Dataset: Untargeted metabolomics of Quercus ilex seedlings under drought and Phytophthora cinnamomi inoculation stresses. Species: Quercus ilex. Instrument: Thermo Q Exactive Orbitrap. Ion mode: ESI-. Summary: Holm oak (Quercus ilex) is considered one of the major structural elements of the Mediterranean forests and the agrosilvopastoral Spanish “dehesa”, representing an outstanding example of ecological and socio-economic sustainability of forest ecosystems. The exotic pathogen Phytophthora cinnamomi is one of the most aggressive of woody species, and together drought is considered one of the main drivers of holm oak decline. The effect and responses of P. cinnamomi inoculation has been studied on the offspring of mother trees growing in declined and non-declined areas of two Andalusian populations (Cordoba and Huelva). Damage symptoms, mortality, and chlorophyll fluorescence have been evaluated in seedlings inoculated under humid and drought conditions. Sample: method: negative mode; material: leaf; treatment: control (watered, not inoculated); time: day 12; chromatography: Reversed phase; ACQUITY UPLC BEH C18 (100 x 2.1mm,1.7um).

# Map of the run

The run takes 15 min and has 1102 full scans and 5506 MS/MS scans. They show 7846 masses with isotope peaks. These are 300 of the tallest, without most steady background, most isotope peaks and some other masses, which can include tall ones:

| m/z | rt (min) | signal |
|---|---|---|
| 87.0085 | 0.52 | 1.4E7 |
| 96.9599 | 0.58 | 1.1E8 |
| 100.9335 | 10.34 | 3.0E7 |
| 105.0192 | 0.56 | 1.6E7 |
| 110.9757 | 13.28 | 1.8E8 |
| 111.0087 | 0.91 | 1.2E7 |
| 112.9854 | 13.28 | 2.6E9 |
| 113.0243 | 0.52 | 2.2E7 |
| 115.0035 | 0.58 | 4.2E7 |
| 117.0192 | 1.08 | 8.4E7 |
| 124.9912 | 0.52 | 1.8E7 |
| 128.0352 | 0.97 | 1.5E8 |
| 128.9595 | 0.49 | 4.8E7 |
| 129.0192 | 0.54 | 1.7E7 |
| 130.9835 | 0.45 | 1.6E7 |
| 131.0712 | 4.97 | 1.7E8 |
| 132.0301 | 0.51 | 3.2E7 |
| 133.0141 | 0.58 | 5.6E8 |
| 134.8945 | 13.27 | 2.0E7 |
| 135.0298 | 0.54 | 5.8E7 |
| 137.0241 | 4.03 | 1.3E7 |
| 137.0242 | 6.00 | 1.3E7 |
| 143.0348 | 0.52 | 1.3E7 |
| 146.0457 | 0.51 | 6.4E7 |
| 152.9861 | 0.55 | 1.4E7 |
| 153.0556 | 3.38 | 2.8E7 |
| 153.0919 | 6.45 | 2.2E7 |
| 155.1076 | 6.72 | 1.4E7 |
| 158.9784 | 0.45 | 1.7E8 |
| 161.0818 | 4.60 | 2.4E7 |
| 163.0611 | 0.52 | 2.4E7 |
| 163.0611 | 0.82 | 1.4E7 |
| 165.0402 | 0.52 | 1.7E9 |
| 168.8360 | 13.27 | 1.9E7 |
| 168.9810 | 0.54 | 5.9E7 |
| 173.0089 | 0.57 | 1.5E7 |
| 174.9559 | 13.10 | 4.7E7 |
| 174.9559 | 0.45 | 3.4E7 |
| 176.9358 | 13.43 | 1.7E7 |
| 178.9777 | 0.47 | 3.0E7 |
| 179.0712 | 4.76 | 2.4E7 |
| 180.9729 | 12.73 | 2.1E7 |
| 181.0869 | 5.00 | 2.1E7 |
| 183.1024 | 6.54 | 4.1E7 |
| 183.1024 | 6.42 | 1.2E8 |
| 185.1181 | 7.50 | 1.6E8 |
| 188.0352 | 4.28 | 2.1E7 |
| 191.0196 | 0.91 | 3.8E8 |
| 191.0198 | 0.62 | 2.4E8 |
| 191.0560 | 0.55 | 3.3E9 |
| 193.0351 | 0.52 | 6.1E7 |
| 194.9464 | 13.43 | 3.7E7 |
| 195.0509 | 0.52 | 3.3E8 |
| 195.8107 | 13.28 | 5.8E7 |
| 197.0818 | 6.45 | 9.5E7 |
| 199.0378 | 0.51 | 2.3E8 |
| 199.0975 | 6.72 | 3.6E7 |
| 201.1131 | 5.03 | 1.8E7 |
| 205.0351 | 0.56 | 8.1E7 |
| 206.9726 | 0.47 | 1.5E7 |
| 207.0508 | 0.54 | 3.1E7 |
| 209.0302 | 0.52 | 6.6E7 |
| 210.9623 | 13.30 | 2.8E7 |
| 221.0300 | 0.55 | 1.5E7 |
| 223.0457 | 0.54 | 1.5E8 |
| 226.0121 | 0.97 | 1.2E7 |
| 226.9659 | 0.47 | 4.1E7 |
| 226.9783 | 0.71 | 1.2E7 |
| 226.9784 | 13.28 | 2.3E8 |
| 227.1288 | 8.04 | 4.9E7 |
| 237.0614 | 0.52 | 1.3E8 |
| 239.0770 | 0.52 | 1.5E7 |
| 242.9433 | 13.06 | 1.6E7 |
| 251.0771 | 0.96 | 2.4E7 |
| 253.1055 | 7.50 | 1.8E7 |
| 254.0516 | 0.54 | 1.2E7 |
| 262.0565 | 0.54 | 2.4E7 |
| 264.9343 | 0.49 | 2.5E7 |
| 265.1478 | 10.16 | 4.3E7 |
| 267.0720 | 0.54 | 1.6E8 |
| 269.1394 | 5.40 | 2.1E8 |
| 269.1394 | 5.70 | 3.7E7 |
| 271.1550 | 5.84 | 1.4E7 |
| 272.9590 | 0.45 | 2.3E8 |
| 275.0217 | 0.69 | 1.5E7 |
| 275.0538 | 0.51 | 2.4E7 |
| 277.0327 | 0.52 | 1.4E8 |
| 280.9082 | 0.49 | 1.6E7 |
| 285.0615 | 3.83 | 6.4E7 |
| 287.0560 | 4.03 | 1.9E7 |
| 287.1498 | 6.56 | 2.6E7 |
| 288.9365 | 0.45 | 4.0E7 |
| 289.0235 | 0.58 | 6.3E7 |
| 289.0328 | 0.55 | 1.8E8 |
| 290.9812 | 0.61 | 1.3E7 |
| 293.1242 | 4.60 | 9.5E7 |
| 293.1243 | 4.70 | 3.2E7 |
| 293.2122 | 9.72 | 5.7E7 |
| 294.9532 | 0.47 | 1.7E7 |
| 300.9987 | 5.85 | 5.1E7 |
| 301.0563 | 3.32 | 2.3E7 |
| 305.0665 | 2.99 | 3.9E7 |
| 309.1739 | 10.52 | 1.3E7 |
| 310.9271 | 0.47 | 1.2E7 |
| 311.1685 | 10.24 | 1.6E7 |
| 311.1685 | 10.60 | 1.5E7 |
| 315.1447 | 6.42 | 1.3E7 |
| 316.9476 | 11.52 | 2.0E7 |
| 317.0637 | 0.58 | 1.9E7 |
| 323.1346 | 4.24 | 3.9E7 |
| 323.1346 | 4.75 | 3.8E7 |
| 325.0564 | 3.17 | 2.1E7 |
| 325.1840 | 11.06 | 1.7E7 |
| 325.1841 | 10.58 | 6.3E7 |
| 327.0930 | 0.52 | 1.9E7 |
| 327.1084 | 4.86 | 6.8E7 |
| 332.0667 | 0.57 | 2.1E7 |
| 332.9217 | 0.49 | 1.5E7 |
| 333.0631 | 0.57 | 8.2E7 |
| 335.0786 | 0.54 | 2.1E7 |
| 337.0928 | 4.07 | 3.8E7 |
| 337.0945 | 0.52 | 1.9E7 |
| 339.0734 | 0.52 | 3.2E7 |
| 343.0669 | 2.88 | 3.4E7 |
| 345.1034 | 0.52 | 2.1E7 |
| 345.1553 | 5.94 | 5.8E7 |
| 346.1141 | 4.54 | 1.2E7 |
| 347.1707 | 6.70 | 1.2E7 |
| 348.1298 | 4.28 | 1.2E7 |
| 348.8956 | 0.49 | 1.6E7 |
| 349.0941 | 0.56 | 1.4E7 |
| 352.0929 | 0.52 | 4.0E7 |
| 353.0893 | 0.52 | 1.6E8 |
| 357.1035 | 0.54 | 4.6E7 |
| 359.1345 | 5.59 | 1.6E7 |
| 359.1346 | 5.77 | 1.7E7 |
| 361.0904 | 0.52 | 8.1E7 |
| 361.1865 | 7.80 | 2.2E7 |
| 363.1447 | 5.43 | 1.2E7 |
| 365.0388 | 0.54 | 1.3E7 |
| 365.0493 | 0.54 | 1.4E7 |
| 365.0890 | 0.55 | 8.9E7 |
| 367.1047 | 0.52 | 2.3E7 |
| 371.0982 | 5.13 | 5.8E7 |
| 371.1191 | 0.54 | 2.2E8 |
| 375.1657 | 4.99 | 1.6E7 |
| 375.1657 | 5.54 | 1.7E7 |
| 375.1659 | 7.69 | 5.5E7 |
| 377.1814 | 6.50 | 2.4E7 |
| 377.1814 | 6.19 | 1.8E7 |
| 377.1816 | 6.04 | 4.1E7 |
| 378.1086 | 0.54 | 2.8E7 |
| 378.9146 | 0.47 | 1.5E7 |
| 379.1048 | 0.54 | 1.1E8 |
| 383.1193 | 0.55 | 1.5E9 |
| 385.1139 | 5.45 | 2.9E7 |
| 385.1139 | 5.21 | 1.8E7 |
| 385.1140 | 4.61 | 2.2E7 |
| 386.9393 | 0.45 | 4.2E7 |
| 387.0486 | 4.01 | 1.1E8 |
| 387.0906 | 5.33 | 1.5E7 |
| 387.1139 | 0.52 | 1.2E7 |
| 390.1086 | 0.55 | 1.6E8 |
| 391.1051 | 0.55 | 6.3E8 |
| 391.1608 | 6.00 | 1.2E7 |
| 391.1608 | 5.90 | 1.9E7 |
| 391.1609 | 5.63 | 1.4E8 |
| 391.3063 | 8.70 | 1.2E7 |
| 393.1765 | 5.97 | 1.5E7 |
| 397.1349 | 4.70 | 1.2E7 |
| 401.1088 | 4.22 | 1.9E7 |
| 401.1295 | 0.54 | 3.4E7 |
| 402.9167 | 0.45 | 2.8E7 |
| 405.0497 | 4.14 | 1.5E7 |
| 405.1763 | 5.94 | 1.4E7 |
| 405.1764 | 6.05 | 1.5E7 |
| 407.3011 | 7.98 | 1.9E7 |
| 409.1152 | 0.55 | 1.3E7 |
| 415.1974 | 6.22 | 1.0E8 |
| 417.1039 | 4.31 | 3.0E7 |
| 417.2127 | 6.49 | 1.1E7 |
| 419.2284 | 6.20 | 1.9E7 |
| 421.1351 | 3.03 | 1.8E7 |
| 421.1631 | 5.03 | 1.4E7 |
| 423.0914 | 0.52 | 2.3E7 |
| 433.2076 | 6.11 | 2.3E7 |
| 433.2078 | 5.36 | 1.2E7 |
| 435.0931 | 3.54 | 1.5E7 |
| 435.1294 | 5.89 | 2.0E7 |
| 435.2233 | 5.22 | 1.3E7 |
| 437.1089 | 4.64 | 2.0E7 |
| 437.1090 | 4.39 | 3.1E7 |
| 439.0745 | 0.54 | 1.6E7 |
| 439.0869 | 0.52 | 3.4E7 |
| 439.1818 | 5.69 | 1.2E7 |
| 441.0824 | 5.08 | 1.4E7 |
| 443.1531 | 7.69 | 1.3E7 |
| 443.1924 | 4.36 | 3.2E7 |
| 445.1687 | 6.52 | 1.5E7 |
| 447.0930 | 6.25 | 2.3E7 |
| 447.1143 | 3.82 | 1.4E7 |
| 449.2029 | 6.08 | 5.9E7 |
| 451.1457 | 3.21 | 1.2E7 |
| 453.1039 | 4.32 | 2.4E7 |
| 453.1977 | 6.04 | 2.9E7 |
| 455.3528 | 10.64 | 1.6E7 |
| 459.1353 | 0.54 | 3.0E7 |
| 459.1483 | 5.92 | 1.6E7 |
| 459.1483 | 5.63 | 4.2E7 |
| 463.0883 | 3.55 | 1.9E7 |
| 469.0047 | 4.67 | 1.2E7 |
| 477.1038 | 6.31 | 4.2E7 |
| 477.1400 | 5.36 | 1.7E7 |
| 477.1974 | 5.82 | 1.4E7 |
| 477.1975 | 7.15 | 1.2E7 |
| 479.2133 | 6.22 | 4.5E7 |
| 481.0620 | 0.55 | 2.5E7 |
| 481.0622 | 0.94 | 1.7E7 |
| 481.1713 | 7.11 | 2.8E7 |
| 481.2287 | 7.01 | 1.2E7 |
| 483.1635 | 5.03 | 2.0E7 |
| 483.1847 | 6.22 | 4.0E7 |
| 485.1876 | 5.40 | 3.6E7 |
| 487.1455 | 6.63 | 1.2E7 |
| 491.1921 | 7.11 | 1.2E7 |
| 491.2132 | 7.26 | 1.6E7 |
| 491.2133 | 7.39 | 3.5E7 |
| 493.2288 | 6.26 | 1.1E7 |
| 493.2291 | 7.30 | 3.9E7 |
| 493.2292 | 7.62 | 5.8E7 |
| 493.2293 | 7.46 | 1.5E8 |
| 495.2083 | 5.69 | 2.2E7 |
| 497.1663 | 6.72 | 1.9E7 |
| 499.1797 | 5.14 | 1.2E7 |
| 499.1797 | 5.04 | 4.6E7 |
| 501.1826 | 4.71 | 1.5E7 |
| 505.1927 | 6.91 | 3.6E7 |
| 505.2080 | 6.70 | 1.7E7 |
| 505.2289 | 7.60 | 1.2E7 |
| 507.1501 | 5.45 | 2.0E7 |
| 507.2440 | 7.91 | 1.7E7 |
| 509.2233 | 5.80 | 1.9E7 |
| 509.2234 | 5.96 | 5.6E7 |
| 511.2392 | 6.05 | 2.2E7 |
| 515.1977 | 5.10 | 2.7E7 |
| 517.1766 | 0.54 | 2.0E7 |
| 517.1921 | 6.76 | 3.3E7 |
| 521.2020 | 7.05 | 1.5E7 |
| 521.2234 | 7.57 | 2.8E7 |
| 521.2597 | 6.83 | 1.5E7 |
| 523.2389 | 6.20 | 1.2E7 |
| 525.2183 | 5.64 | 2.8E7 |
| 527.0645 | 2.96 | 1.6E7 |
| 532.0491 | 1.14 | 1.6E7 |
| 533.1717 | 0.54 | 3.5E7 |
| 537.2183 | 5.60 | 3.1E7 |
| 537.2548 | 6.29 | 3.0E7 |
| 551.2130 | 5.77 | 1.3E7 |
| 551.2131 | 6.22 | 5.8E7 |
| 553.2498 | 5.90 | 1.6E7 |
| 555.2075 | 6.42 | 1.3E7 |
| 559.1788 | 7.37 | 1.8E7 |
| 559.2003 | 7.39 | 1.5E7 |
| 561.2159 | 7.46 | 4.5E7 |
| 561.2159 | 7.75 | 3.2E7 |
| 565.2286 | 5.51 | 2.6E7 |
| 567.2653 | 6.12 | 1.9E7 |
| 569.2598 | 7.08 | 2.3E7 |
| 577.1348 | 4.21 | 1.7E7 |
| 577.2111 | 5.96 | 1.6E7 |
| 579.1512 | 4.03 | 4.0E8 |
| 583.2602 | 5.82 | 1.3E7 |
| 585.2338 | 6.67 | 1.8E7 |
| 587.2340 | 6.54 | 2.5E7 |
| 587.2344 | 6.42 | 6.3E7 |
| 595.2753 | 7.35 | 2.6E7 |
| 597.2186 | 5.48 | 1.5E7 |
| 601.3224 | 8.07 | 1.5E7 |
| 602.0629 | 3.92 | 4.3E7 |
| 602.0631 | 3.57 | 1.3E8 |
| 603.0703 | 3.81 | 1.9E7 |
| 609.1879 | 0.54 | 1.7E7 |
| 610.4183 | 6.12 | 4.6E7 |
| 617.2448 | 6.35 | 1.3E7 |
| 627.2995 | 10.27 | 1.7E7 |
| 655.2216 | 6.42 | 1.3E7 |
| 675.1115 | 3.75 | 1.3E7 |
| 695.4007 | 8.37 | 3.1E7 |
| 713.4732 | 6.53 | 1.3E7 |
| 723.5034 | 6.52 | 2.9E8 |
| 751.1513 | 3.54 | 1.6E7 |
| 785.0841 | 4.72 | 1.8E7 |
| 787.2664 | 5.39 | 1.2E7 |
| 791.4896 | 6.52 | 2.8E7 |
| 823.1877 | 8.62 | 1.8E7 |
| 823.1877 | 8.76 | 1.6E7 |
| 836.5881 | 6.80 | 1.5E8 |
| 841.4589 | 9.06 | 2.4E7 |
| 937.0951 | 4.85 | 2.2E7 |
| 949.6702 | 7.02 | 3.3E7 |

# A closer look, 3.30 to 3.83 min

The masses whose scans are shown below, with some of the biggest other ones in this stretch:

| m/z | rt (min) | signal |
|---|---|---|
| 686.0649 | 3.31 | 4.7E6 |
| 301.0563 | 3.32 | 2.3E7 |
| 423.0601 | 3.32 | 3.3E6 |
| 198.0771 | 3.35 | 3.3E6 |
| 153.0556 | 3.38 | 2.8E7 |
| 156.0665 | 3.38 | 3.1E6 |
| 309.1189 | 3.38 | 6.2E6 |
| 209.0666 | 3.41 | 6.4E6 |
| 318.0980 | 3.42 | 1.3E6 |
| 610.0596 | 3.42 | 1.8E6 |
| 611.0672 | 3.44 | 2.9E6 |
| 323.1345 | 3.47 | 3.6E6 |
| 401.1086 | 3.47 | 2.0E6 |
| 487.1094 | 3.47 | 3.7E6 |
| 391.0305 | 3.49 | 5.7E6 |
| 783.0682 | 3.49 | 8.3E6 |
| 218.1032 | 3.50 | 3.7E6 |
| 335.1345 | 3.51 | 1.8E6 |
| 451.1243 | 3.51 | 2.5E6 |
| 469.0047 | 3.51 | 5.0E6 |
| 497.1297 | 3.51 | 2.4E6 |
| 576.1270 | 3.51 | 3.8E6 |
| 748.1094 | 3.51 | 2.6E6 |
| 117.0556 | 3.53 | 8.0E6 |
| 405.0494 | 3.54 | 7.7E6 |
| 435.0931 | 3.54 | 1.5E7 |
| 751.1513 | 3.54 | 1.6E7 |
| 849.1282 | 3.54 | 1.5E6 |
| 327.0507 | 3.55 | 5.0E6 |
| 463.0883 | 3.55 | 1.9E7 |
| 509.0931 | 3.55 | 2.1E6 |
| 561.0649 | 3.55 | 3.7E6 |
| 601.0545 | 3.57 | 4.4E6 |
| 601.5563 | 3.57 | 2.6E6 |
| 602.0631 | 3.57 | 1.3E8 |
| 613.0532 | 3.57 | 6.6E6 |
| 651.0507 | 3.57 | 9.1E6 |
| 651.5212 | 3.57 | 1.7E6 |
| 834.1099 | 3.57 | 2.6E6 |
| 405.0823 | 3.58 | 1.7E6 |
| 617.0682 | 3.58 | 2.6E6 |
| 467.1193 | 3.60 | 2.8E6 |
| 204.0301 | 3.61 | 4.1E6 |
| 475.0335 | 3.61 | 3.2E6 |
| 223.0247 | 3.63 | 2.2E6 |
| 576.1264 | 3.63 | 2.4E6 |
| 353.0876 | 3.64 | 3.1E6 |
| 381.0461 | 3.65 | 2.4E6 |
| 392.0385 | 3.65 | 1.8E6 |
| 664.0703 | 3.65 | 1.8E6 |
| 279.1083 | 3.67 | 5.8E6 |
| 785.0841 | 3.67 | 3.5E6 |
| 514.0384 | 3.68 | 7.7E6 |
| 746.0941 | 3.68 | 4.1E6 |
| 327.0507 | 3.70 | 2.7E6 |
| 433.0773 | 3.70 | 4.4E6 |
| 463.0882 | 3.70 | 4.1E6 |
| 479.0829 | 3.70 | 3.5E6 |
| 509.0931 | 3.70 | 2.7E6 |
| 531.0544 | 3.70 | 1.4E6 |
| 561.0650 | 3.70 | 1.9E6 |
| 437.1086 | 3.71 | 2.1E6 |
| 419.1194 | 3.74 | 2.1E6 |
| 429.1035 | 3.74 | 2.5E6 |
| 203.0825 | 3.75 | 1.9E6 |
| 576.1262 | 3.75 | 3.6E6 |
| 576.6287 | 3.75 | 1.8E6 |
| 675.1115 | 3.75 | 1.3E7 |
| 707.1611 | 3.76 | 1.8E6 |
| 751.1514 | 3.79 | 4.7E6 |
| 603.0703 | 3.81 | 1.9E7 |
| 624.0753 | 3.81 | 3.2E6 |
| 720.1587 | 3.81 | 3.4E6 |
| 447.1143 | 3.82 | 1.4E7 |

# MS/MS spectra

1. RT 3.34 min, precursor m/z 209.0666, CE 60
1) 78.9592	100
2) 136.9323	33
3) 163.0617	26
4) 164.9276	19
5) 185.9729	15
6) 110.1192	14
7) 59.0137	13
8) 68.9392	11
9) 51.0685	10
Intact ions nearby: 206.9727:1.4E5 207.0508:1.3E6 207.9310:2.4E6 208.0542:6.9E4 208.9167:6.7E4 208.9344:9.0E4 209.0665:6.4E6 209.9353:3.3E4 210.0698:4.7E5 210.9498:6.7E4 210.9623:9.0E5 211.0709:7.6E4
Composition C7H13O7-; not identified further. Some main peaks are unassigned, so the spectrum may be mixed.

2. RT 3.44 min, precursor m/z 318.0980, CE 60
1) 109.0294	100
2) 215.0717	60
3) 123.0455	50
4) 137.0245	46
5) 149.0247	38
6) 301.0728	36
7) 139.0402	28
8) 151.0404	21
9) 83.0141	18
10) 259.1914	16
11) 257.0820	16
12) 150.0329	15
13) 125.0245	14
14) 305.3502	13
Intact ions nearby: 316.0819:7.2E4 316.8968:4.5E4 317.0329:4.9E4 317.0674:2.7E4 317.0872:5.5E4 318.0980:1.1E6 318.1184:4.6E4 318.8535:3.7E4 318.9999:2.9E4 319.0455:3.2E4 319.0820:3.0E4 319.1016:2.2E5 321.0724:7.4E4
C16H16NO6-; most likely C16H17NO6 as [M-H]-. No structure assigned.
Peak assignments:
  83.0141: C4H3O2-
  109.0294: C6H5O2-
  123.0455: C7H7O2-
  125.0245: C6H5O3-
  137.0245: C7H5O3-
  139.0402: C7H7O3-
  149.0247: C8H5O3-
  150.0329: C8H6O3-•
  151.0404: C8H7O3-
  215.0717: C13H11O3-
  257.0820: C15H13O4- (loss of CH3NO2)
  301.0728: C16H13O6- (loss of NH3)

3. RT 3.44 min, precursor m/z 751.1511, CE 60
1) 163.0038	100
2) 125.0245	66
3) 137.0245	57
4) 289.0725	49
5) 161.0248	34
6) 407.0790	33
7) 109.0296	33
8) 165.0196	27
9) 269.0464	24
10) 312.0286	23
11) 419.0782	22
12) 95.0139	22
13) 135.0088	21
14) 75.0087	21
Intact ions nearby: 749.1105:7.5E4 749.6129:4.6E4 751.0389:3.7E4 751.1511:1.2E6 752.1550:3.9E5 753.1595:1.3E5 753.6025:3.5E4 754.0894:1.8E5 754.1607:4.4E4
Composition C36H31O18-; not identified further. Likely class: Flavonoids.
Peak assignments:
  75.0087: C2H3O3-
  95.0139: C5H3O2-
  109.0296: C6H5O2-
  125.0245: C6H5O3-
  137.0245: C7H5O3-
  161.0248: C9H5O3-
  165.0196: C8H5O4-
  269.0464: C15H9O5-
  289.0725: C15H13O6-
  419.0782: C23H15O8-

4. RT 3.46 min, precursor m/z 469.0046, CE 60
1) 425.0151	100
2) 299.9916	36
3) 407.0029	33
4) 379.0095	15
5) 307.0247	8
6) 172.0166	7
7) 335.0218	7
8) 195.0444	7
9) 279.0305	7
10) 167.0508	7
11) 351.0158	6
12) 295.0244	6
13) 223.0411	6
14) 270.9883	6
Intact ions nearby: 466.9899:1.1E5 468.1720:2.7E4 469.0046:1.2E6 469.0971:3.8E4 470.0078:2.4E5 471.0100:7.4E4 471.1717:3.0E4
C21H9O13-; most likely C21H10O13 as [M-H]-. No structure assigned. Likely class: Tannins.
Possible structures for C21H10O13 [M-H]- (probability):
  Flavogallonic acid, O=C(O)c1cc(O)c(O)c(O)c1-c1c(O)c(O)c2oc(=O)c3cc(O)c(O)c4oc(=O)c1c2c43 (0.44)
  Valoneic acid dilactone, O=C(O)c1cc(O)c(O)c(O)c1Oc1cc2c(=O)oc3c(O)c(O)cc4c(=O)oc(c1O)c2c34 (0.08)
  other (0.48)

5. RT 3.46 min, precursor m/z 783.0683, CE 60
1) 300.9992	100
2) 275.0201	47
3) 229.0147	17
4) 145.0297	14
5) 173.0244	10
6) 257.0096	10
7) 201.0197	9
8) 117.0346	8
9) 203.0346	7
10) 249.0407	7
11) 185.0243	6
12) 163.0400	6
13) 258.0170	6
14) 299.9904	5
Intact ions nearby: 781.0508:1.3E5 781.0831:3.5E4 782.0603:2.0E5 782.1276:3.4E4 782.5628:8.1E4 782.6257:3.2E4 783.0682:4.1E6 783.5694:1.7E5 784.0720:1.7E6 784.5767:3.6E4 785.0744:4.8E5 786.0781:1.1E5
[M-H]- of C34H24O22; a weak lead is O=C1OC2C(O)OC3COC(=O)c4cc(O)c(O)c(O)c4-c4c(cc(O)c(O)c4O)C(=O)OC3C2OC(=O)c2cc(O)c(O)c(O)c2-c2cc1c(O)c(O)c2O or something close to it. Likely class: Tannins.
Peak assignments:
  117.0346: C8H5O-
  145.0297: C9H5O2-
  163.0400: C9H7O3-
  203.0346: C11H7O4-
  249.0407: C12H9O6-
  275.0201: C13H7O7-

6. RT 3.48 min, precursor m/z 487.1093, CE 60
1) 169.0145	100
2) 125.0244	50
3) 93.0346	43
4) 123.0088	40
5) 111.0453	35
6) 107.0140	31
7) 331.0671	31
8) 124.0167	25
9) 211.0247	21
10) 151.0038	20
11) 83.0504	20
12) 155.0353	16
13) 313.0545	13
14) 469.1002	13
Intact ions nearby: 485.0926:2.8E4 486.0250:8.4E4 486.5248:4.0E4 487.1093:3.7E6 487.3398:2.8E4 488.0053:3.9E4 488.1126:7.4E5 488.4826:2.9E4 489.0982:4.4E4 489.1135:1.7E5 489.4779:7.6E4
C20H23O14-; most likely C20H24O14 as [M-H]-. No structure assigned.
Peak assignments:
  83.0504: C5H7O-
  93.0346: C6H5O-
  111.0453: C6H7O2-
  124.0167: C6H4O3-•
  125.0244: C6H5O3-
  155.0353: C7H7O4-
  169.0145: C7H5O5-
  211.0247: C9H7O6-
  331.0671: C13H15O10-
  469.1002: C20H21O13- (loss of H2O)

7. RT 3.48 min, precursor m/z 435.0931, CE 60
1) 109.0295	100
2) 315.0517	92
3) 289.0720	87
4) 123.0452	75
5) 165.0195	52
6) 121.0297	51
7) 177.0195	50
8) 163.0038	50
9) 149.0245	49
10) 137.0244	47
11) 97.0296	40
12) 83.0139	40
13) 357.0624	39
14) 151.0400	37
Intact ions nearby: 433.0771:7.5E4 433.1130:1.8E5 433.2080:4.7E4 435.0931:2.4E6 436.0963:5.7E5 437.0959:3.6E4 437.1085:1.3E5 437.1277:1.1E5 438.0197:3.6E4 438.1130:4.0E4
C20H19O11-; most likely C20H20O11 as [M-H]-. No structure assigned. Likely class: Flavonoids.
Peak assignments:
  83.0139: C4H3O2-
  97.0296: C5H5O2-
  109.0295: C6H5O2-
  121.0297: C7H5O2-
  123.0452: C7H7O2-
  137.0244: C7H5O3-
  149.0245: C8H5O3-
  151.0400: C8H7O3-
  165.0195: C8H5O4-
  177.0195: C9H5O4-
  289.0720: C15H13O6-
  315.0517: C16H11O7-
  357.0624: C18H13O8- (loss of C2H6O3)

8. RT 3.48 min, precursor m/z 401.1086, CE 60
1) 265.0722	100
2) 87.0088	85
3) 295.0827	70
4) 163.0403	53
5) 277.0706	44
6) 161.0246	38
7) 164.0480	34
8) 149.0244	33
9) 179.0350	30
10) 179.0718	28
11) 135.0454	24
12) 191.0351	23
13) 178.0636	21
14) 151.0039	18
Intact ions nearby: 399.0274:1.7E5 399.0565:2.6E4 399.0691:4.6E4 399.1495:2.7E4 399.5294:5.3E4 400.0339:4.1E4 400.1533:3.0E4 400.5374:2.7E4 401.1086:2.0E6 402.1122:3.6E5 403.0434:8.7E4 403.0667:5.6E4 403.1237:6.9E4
Composition C17H21O11-; not identified further.
Peak assignments:
  87.0088: C3H3O3-
  135.0454: C8H7O2-
  149.0244: C8H5O3-
  161.0246: C9H5O3-
  163.0403: C9H7O3-
  164.0480: C9H8O3-•
  178.0636: C10H10O3-•
  179.0350: C9H7O4-
  179.0718: C10H11O3-
  191.0351: C10H7O4-
  265.0722: C13H13O6-
  295.0827: C14H15O7-

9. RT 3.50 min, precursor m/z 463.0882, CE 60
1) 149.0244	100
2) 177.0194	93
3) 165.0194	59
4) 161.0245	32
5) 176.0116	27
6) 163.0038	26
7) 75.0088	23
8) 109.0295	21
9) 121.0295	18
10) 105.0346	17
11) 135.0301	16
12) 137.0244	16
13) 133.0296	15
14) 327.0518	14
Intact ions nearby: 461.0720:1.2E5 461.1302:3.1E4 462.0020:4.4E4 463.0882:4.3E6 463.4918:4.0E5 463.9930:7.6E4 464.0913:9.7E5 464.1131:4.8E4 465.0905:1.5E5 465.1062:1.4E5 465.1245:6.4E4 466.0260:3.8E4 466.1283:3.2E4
C21H19O12-; most likely C21H20O12 as [M-H]-. No structure assigned.
Peak assignments:
  75.0088: C2H3O3-
  105.0346: C7H5O-
  109.0295: C6H5O2-
  121.0295: C7H5O2-
  133.0296: C8H5O2-
  135.0301: C4H7O5-
  137.0244: C7H5O3-
  149.0244: C8H5O3-
  161.0245: C9H5O3-
  165.0194: C8H5O4-
  177.0194: C9H5O4-
  327.0518: C17H11O7-

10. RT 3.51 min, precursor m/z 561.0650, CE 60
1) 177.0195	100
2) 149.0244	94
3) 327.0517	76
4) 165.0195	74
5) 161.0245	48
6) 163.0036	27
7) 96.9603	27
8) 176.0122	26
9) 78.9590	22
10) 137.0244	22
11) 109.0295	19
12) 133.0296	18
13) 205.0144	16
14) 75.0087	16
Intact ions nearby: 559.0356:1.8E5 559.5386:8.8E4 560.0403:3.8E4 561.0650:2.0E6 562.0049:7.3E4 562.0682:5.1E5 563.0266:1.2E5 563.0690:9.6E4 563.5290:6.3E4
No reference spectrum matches. No formula scored well. Small ions: 109.0295 C6H5O2-, 75.0087 C2H3O3-.

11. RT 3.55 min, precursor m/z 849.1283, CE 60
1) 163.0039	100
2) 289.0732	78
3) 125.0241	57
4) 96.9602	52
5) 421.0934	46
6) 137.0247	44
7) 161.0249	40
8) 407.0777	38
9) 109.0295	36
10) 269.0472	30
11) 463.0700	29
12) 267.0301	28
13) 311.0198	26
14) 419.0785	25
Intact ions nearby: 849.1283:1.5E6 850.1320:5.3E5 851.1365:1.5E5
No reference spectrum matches. No formula scored well. Small ions: 125.0241 C6H5O3-, 109.0295 C6H5O2-.

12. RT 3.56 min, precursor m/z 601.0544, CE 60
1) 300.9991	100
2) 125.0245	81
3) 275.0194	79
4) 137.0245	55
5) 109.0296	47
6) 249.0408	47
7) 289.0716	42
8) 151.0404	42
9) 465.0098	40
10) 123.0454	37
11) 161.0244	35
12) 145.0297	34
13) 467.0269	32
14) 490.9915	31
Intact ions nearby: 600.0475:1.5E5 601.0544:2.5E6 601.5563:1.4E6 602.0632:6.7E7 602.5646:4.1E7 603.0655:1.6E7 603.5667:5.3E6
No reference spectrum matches. No formula scored well. Small ions: 125.0245 C6H5O3-, 123.0454 C7H7O2-, 109.0296 C6H5O2-.

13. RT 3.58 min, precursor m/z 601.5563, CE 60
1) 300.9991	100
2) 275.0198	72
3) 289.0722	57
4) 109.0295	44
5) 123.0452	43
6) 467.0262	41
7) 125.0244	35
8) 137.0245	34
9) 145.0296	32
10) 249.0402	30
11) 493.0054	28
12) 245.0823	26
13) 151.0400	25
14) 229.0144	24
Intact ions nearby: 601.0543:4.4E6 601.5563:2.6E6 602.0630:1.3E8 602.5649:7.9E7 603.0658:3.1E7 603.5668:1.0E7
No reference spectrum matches. No formula scored well. Small ions: 125.0244 C6H5O3-, 123.0452 C7H7O2-, 109.0295 C6H5O2-.

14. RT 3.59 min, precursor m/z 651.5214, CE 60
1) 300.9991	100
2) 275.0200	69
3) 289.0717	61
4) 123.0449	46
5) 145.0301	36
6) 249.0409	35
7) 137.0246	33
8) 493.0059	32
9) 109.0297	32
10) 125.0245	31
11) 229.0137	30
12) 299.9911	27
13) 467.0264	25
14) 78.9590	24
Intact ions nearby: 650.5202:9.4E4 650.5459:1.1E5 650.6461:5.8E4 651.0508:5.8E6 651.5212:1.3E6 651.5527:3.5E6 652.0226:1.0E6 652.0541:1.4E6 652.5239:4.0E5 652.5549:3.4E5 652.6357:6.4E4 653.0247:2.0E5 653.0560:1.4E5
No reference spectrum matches. No formula scored well. Small ions: 125.0245 C6H5O3-, 123.0449 C7H7O2-, 109.0297 C6H5O2-. The spectrum may be mixed.

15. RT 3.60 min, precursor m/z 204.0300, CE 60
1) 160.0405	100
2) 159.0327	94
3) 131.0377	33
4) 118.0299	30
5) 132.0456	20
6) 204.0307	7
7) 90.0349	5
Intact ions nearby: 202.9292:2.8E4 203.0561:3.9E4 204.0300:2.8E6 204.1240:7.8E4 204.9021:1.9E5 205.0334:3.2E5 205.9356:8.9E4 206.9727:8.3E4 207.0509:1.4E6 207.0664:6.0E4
C10H6NO4-; most likely C10H7NO4 as [M-H]-. No structure assigned.
Peak assignments:
  90.0349: C6H4N-
  118.0299: C7H4NO- (loss of C3H2O3)
  131.0377: C8H5NO-•
  132.0456: C8H6NO- (loss of C2O3)
  159.0327: C9H5NO2-•
  160.0405: C9H6NO2- (loss of CO2)
  204.0307: C10H6NO4- precursor

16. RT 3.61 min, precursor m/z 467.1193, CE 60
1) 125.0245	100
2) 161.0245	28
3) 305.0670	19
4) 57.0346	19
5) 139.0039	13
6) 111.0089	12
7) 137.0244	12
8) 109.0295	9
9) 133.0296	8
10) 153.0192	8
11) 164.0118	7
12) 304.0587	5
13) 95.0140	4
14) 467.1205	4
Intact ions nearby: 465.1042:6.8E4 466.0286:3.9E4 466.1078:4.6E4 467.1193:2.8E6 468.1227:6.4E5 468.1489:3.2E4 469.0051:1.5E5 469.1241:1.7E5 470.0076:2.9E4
C21H23O12-; most likely C21H24O12 as [M-H]-. No structure assigned.
Peak assignments:
  57.0346: C3H5O-
  95.0140: C5H3O2-
  109.0295: C6H5O2-
  111.0089: C5H3O3-
  125.0245: C6H5O3-
  133.0296: C8H5O2-
  137.0244: C7H5O3-
  153.0192: C7H5O4-
  161.0245: C9H5O3-
  305.0670: C15H13O7-
  467.1205: C21H23O12- precursor
Possible structures for C21H24O12 [M-H]- (probability):
  OCC1OC(Oc2c(O)cc(O)c3c2OC(c2ccc(O)c(O)c2)C(O)C3)C(O)C(O)C1O (0.10)
  OCC1OC(Oc2c(O)cc3c(c2O)CC(O)C(c2ccc(O)c(O)c2)O3)C(O)C(O)C1O (0.05)
  other (0.85)

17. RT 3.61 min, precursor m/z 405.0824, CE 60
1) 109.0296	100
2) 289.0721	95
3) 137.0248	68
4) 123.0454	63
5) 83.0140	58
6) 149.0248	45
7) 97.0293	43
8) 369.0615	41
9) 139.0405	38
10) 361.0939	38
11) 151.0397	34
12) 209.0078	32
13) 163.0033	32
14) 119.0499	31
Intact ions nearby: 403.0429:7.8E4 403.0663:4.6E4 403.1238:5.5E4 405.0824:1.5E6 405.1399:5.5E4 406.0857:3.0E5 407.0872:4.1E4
C19H17O10-; most likely C19H18O10 as [M-H]-. No structure assigned.
Peak assignments:
  83.0140: C4H3O2-
  97.0293: C5H5O2-
  109.0296: C6H5O2-
  119.0499: C8H7O-
  123.0454: C7H7O2-
  137.0248: C7H5O3-
  139.0405: C7H7O3-
  149.0248: C8H5O3-
  151.0397: C8H7O3-
  289.0721: C15H13O6-
  361.0939: C18H17O8- (loss of CO2)
  369.0615: C19H13O8- (loss of 2 H2O)
Possible structures for C19H18O10 [M-H]- (probability):
  COC(=O)Oc1cc(OC(=O)OC)c2c(c1)OC(c1ccc(O)c(O)c1)C(O)C2 (0.07)
  O=C(O)CC(OC1Cc2c(O)cc(O)cc2OC1c1ccc(O)c(O)c1)C(=O)O (0.05)
  O=C(O)CC(O)C(=O)OC1Cc2c(O)cc(O)cc2OC1c1ccc(O)c(O)c1 (0.05)
  COC(=O)Oc1ccc(C2Oc3cc(O)cc(O)c3CC2O)cc1OC(=O)OC (0.04)
  other (0.79)

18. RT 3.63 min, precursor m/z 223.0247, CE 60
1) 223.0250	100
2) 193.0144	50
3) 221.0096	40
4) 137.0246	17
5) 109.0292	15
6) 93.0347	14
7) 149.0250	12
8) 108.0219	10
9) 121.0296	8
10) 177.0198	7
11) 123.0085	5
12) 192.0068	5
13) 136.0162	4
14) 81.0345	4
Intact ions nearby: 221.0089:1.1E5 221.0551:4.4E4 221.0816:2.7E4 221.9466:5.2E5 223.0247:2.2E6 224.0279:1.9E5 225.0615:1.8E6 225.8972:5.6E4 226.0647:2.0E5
Composition C10H7O6-; not identified further.
Peak assignments:
  93.0347: C6H5O-
  108.0219: C6H4O2-•
  109.0292: C6H5O2-
  121.0296: C7H5O2-
  137.0246: C7H5O3- (loss of C3H2O3)
  149.0250: C8H5O3- (loss of C2H2O3)
  177.0198: C9H5O4- (loss of CH2O2)
  193.0144: C9H5O5- (loss of CH2O)
  223.0250: C10H7O6- precursor

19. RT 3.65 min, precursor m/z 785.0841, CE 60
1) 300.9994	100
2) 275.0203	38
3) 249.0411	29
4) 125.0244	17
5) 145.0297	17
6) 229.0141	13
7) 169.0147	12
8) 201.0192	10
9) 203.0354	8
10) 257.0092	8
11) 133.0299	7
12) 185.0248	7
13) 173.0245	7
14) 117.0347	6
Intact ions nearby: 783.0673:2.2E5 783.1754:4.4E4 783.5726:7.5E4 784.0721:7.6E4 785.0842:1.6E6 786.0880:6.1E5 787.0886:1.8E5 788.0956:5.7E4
C34H25O22-; most likely C34H26O22 as [M-H]-. No structure assigned. Likely class: Tannins.
Peak assignments:
  117.0347: C8H5O-
  125.0244: C6H5O3-
  133.0299: C8H5O2-
  145.0297: C9H5O2-
  169.0147: C7H5O5-
  203.0354: C11H7O4-
  249.0411: C12H9O6-
  275.0203: C13H7O7-
Possible structures for C34H26O22 [M-H]- (probability):
  Tellimagrandin I, O=CC(OC(=O)c1cc(O)c(O)c(O)c1)C(OC(=O)c1cc(O)c(O)c(O)c1)C1OC(=O)c2cc(O)c(O)c(O)c2-c2c(cc(O)c(O)c2O)C(=O)OCC1O (0.09)
  O=C(OCC1OC(OC(=O)c2cc(O)c(O)c(O)c2)C(O)C2OC(=O)c3cc(O)c(O)c(O)c3-c3c(cc(O)c(O)c3O)C(=O)OC12)c1cc(O)c(O)c(O)c1 (0.06)
  other (0.85)

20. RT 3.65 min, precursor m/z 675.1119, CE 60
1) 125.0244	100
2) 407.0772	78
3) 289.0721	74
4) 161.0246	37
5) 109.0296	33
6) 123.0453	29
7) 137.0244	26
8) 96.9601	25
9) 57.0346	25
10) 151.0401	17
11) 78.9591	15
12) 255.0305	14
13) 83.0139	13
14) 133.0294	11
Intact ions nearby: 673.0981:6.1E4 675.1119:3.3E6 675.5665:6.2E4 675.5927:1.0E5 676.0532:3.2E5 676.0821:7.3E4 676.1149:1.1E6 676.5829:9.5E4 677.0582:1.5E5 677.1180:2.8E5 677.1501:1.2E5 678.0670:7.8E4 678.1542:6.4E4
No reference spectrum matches. Candidate ion formulas, none certain: C31H28ClO15- 0.09. Small ions: 125.0244 C6H5O3-, 123.0453 C7H7O2-, 109.0296 C6H5O2-, 83.0139 C4H3O2-, 57.0346 C3H5O-.

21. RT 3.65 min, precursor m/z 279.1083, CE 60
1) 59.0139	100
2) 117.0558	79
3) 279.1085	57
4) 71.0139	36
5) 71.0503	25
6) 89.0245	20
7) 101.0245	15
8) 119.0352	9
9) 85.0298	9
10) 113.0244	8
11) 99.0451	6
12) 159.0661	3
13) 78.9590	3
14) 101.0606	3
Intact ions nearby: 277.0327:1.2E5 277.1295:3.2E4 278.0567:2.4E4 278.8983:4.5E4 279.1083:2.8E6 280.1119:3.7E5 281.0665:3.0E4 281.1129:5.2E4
C11H19O8-; most likely C11H20O8 as [M-H]-. No structure assigned.
Peak assignments:
  59.0139: C2H3O2-
  71.0139: C3H3O2-
  71.0503: C4H7O-
  85.0298: C4H5O2-
  89.0245: C3H5O3-
  99.0451: C5H7O2-
  101.0245: C4H5O3-
  113.0244: C5H5O3-
  117.0558: C5H9O3-
  119.0352: C4H7O4-
  279.1085: C11H19O8- precursor

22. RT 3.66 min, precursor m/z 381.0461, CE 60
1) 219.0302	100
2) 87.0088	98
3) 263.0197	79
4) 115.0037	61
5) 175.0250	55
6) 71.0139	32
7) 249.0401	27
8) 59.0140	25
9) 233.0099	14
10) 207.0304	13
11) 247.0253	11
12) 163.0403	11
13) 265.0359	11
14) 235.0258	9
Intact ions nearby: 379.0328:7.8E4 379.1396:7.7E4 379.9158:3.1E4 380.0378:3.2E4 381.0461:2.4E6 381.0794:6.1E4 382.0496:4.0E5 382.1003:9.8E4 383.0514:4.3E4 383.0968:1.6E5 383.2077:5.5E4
C16H13O11-; most likely C16H14O11 as [M-H]-. No structure assigned.
Peak assignments:
  59.0140: C2H3O2-
  71.0139: C3H3O2-
  87.0088: C3H3O3-
  115.0037: C4H3O4-
  163.0403: C9H7O3-
  175.0250: C6H7O6-
  207.0304: C10H7O5-
  219.0302: C11H7O5-
  235.0258: C11H7O6-
  247.0253: C12H7O6-
  249.0401: C12H9O6-
  263.0197: C12H7O7-
  265.0359: C12H9O7-

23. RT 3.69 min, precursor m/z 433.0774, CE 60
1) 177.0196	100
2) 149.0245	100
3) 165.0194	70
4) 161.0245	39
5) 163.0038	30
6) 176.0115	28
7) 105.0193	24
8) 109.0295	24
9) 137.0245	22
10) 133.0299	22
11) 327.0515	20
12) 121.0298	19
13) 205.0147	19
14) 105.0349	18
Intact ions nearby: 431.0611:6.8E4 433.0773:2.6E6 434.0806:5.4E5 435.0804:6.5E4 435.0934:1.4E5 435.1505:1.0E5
C20H17O11-; most likely C20H18O11 as [M-H]-. No structure assigned.
Peak assignments:
  105.0193: C3H5O4-
  105.0349: C7H5O-
  109.0295: C6H5O2-
  121.0298: C7H5O2-
  133.0299: C8H5O2-
  137.0245: C7H5O3-
  149.0245: C8H5O3-
  161.0245: C9H5O3-
  165.0194: C8H5O4-
  177.0196: C9H5O4-
  327.0515: C17H11O7-

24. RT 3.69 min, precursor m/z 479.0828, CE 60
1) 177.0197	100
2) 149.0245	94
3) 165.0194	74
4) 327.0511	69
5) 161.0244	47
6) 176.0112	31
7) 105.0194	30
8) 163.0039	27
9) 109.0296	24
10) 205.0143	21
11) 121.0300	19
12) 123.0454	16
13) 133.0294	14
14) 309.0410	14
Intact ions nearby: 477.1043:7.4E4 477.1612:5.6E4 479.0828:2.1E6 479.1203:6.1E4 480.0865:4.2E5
Elutes with scan 23, and the two masses fit one molecule, C20H18O11, as [M-H]- there and [M+HCOO]- here. So this ion is probably C21H19O13-.
Peak assignments:
  105.0194: C3H5O4-
  109.0296: C6H5O2-
  121.0300: C7H5O2-
  123.0454: C7H7O2-
  133.0294: C8H5O2-
  149.0245: C8H5O3-
  161.0244: C9H5O3-
  165.0194: C8H5O4-
  177.0197: C9H5O4-
  309.0410: C17H9O6-
  327.0511: C17H11O7-

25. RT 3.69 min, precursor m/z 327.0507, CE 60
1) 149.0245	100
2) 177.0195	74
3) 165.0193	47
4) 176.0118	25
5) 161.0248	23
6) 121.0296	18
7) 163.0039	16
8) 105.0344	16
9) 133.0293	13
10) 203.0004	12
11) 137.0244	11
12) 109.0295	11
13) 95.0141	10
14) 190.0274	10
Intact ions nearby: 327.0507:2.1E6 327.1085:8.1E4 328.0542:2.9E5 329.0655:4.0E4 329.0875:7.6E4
Appears at about the same time as scan 23, which has this ion among its fragments, so it may be a piece broken off in the ion source. Going by this scan only: Composition C17H11O7-; not identified further.
Peak assignments:
  95.0141: C5H3O2-
  105.0344: C7H5O-
  109.0295: C6H5O2-
  121.0296: C7H5O2-
  133.0293: C8H5O2-
  137.0244: C7H5O3-
  149.0245: C8H5O3-
  161.0248: C9H5O3-
  165.0193: C8H5O4-
  177.0195: C9H5O4-

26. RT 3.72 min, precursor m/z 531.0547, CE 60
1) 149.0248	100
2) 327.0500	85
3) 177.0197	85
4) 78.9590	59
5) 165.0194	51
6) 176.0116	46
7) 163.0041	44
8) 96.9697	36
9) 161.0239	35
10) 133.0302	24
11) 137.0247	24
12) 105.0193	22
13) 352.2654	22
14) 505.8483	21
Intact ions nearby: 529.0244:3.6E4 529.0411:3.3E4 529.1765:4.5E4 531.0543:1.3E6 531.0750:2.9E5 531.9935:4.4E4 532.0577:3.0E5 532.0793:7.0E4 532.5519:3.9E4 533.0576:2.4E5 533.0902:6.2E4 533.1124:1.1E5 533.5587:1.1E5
[M+Cl]- of C21H20O14; a weak lead is 3,4-di-O-galloylquinic acid, O=C(OC1CC(O)(C(=O)O)CC(O)C1OC(=O)c1cc(O)c(O)c(O)c1)c1cc(O)c(O)c(O)c1 or something close to it. Another ion of the same compound would help confirm this.
Peak assignments:
  78.9590: CClO2-
  96.9697: CH2ClO3-
  105.0193: C3H5O4-
  133.0302: C8H5O2-
  137.0247: C7H5O3-
  149.0248: C8H5O3-
  161.0239: C9H5O3-
  165.0194: C8H5O4-
  177.0197: C9H5O4-

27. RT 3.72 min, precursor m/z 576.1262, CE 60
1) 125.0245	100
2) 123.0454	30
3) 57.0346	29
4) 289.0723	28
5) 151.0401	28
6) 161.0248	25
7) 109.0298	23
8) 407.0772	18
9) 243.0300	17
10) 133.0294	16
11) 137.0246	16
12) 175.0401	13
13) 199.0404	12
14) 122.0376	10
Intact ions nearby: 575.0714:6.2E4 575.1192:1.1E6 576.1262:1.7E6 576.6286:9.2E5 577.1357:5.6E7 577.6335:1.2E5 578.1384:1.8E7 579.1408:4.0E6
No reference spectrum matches. No formula scored well. Small ions: 125.0245 C6H5O3-, 123.0454 C7H7O2-, 109.0298 C6H5O2-, 57.0346 C3H5O-.

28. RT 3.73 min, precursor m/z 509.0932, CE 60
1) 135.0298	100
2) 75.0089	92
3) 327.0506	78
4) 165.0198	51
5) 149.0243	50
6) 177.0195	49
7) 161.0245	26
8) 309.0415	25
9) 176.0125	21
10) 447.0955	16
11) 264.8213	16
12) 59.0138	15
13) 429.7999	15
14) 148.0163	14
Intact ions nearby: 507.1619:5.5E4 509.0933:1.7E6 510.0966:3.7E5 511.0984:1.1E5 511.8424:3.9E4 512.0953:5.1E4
Best ion formula, uncertain: C22H21O14-.
Peak assignments:
  59.0138: C2H3O2-
  75.0089: C2H3O3-
  135.0298: C4H7O5-
  149.0243: C8H5O3-
  161.0245: C9H5O3-
  165.0198: C8H5O4-
  177.0195: C9H5O4-
  309.0415: C17H9O6-
  327.0506: C17H11O7-

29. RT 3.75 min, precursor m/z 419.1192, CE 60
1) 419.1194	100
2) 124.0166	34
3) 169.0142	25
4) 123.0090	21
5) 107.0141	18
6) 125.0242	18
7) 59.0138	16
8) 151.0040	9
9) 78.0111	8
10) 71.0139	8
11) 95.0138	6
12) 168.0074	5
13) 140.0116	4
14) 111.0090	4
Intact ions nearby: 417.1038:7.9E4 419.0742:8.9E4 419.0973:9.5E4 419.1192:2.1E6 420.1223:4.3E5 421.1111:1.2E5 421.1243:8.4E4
Composition C17H23O12-; not identified further.
Peak assignments:
  59.0138: C2H3O2-
  71.0139: C3H3O2-
  95.0138: C5H3O2-
  111.0090: C5H3O3-
  124.0166: C6H4O3-•
  125.0242: C6H5O3-
  140.0116: C6H4O4-•
  168.0074: C7H4O5-•
  169.0142: C7H5O5-
  419.1194: C17H23O12- precursor

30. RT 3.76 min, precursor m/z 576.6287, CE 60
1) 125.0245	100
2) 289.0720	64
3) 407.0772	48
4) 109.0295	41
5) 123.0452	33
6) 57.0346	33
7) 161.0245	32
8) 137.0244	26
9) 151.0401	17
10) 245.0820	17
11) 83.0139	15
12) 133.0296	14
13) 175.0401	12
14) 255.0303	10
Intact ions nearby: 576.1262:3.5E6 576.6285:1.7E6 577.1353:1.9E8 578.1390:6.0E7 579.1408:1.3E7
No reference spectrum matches. No formula scored well. Small ions: 125.0245 C6H5O3-, 123.0452 C7H7O2-, 109.0295 C6H5O2-, 83.0139 C4H3O2-, 57.0346 C3H5O-.

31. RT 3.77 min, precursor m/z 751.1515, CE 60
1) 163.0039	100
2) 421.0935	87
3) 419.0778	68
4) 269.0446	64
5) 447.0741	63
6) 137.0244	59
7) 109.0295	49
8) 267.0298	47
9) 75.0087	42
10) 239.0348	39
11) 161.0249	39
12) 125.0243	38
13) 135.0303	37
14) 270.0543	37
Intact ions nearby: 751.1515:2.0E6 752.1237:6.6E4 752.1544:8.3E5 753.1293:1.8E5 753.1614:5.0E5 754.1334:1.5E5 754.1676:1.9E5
C36H31O18-; most likely C36H32O18 as [M-H]-. No structure assigned.
Peak assignments:
  75.0087: C2H3O3-
  109.0295: C6H5O2-
  125.0243: C6H5O3-
  135.0303: C4H7O5-
  137.0244: C7H5O3-
  161.0249: C9H5O3-
  270.0543: C15H10O5-•
  419.0778: C23H15O8-
  421.0935: C23H17O8-

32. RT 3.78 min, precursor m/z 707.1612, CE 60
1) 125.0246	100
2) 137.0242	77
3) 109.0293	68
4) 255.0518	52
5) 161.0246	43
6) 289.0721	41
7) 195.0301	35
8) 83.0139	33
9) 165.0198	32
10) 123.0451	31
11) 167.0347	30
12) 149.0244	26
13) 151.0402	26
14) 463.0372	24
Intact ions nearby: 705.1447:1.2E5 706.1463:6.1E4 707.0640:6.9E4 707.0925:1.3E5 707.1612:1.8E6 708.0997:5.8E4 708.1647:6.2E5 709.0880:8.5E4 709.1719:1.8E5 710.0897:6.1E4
Composition C35H31O16-; not identified further.
Peak assignments:
  83.0139: C4H3O2-
  109.0293: C6H5O2-
  123.0451: C7H7O2-
  125.0246: C6H5O3-
  137.0242: C7H5O3-
  149.0244: C8H5O3-
  151.0402: C8H7O3-
  161.0246: C9H5O3-
  165.0198: C8H5O4-
  167.0347: C8H7O4-
  195.0301: C9H7O5-
  255.0518: C11H11O7-
  289.0721: C15H13O6-
  463.0372: C16H15O16-

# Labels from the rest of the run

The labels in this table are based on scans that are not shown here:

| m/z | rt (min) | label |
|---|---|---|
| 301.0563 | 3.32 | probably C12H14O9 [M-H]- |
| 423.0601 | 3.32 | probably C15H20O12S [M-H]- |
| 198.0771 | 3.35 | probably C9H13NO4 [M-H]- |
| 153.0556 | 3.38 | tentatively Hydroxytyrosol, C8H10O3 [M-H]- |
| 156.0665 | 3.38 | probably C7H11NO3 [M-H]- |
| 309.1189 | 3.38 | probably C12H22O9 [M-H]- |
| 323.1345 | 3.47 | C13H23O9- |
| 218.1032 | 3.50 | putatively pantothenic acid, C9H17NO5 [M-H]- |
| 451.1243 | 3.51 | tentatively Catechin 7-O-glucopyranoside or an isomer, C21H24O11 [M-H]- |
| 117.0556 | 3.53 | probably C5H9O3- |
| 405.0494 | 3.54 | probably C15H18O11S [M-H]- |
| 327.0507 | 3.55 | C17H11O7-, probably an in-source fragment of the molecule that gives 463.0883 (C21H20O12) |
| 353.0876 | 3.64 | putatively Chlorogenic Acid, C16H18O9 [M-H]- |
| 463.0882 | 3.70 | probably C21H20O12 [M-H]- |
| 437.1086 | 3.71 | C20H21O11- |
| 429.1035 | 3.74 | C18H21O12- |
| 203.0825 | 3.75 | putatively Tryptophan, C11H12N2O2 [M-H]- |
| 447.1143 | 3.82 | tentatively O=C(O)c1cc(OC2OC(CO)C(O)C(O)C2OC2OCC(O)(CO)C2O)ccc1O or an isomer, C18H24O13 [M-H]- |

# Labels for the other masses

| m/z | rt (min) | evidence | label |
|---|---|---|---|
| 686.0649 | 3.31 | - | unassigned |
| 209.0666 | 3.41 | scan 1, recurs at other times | probably C7H13O7- (the spectrum may be mixed) (perhaps background, or a peak's tail) |
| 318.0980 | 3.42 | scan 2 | probably C16H17NO6 [M-H]- |
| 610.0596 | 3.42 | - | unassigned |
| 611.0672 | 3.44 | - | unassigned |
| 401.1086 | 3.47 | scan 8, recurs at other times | C17H21O11- (perhaps background, or a peak's tail) |
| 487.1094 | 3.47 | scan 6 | probably C20H24O14 [M-H]- |
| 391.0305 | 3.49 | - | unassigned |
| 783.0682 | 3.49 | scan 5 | tentatively O=C1OC2C(O)OC3COC(=O)c4cc(O)c(O)c(O)c4-c4c(cc(O)c(O)c4O)C(=O)OC3C2OC(=O)c2cc(O)c(O)c(O)c2-c2cc1c(O)c(O)c2O or an isomer, C34H24O22 [M-H]- |
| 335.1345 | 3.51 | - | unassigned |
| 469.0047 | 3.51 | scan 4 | probably C21H10O13 [M-H]- |
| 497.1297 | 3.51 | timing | probably [M+HCOO]- of the molecule that gives 451.1243 (tentatively Catechin 7-O-glucopyranoside or an isomer) |
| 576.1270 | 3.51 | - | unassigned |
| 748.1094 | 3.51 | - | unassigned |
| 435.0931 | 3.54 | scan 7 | probably C20H20O11 [M-H]- |
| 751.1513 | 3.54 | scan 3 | C36H31O18- |
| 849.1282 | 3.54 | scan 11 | unassigned |
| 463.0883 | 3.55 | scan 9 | probably C21H20O12 [M-H]- |
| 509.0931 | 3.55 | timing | probably [M+HCOO]- of the molecule that gives 463.0883 (C21H20O12) |
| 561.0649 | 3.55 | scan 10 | unassigned |
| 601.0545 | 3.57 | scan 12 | unassigned |
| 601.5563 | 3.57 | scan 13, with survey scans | probably an isotope peak of 601.0545 |
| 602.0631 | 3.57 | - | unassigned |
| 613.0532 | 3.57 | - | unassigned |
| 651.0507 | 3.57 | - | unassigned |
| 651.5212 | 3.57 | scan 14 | unassigned |
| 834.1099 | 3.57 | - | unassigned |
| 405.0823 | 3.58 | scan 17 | probably C19H18O10 [M-H]- |
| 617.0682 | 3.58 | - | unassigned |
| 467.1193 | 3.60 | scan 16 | probably C21H24O12 [M-H]- |
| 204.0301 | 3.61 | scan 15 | probably C10H7NO4 [M-H]- |
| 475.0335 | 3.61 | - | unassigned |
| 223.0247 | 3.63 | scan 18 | C10H7O6- |
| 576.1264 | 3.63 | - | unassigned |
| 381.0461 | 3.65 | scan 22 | probably C16H14O11 [M-H]- |
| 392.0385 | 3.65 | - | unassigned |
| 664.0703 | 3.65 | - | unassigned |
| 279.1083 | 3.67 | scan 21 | probably C11H20O8 [M-H]- |
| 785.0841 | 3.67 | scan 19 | probably C34H26O22 [M-H]- |
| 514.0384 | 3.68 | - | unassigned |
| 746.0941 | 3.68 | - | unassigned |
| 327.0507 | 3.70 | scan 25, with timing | C17H11O7-, probably an in-source fragment of the molecule that gives 433.0773 (C20H18O11) |
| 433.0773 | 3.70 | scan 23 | probably C20H18O11 [M-H]- |
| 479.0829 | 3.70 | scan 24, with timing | probably [M+HCOO]- of the molecule that gives 433.0773 (C20H18O11) |
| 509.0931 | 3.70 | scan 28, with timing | probably [M+HCOO]- of the molecule that gives 463.0882 (C21H20O12) |
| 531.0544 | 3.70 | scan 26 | tentatively 3,4-di-O-galloylquinic acid or an isomer, C21H20O14 [M+Cl]- |
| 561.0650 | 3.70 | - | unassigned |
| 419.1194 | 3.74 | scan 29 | C17H23O12- |
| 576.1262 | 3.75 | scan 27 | unassigned |
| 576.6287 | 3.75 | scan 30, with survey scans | probably an isotope peak of 576.1262 |
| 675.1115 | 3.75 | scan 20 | unassigned |
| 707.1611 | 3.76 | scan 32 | C35H31O16- |
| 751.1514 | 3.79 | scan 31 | probably C36H32O18 [M-H]- |
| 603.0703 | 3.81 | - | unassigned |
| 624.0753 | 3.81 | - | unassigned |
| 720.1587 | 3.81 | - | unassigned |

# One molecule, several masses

- At 3.51 min, 2 masses probably come from one molecule, tentatively Catechin 7-O-glucopyranoside or an isomer (C21H24O11): 451.1243 [M-H]- and 497.1297 [M+HCOO]-.
- At 3.55 min, 3 masses probably come from one molecule, C21H20O12: 463.0883 [M-H]-, 509.0931 [M+HCOO]- and 327.0507 fragment.
- At 3.70 min, 3 masses probably come from one molecule, C20H18O11: 433.0773 [M-H]-, 479.0829 [M+HCOO]- and 327.0507 fragment.
- At 3.70 min, 2 masses probably come from one molecule, C21H20O12: 463.0882 [M-H]- and 509.0931 [M+HCOO]-.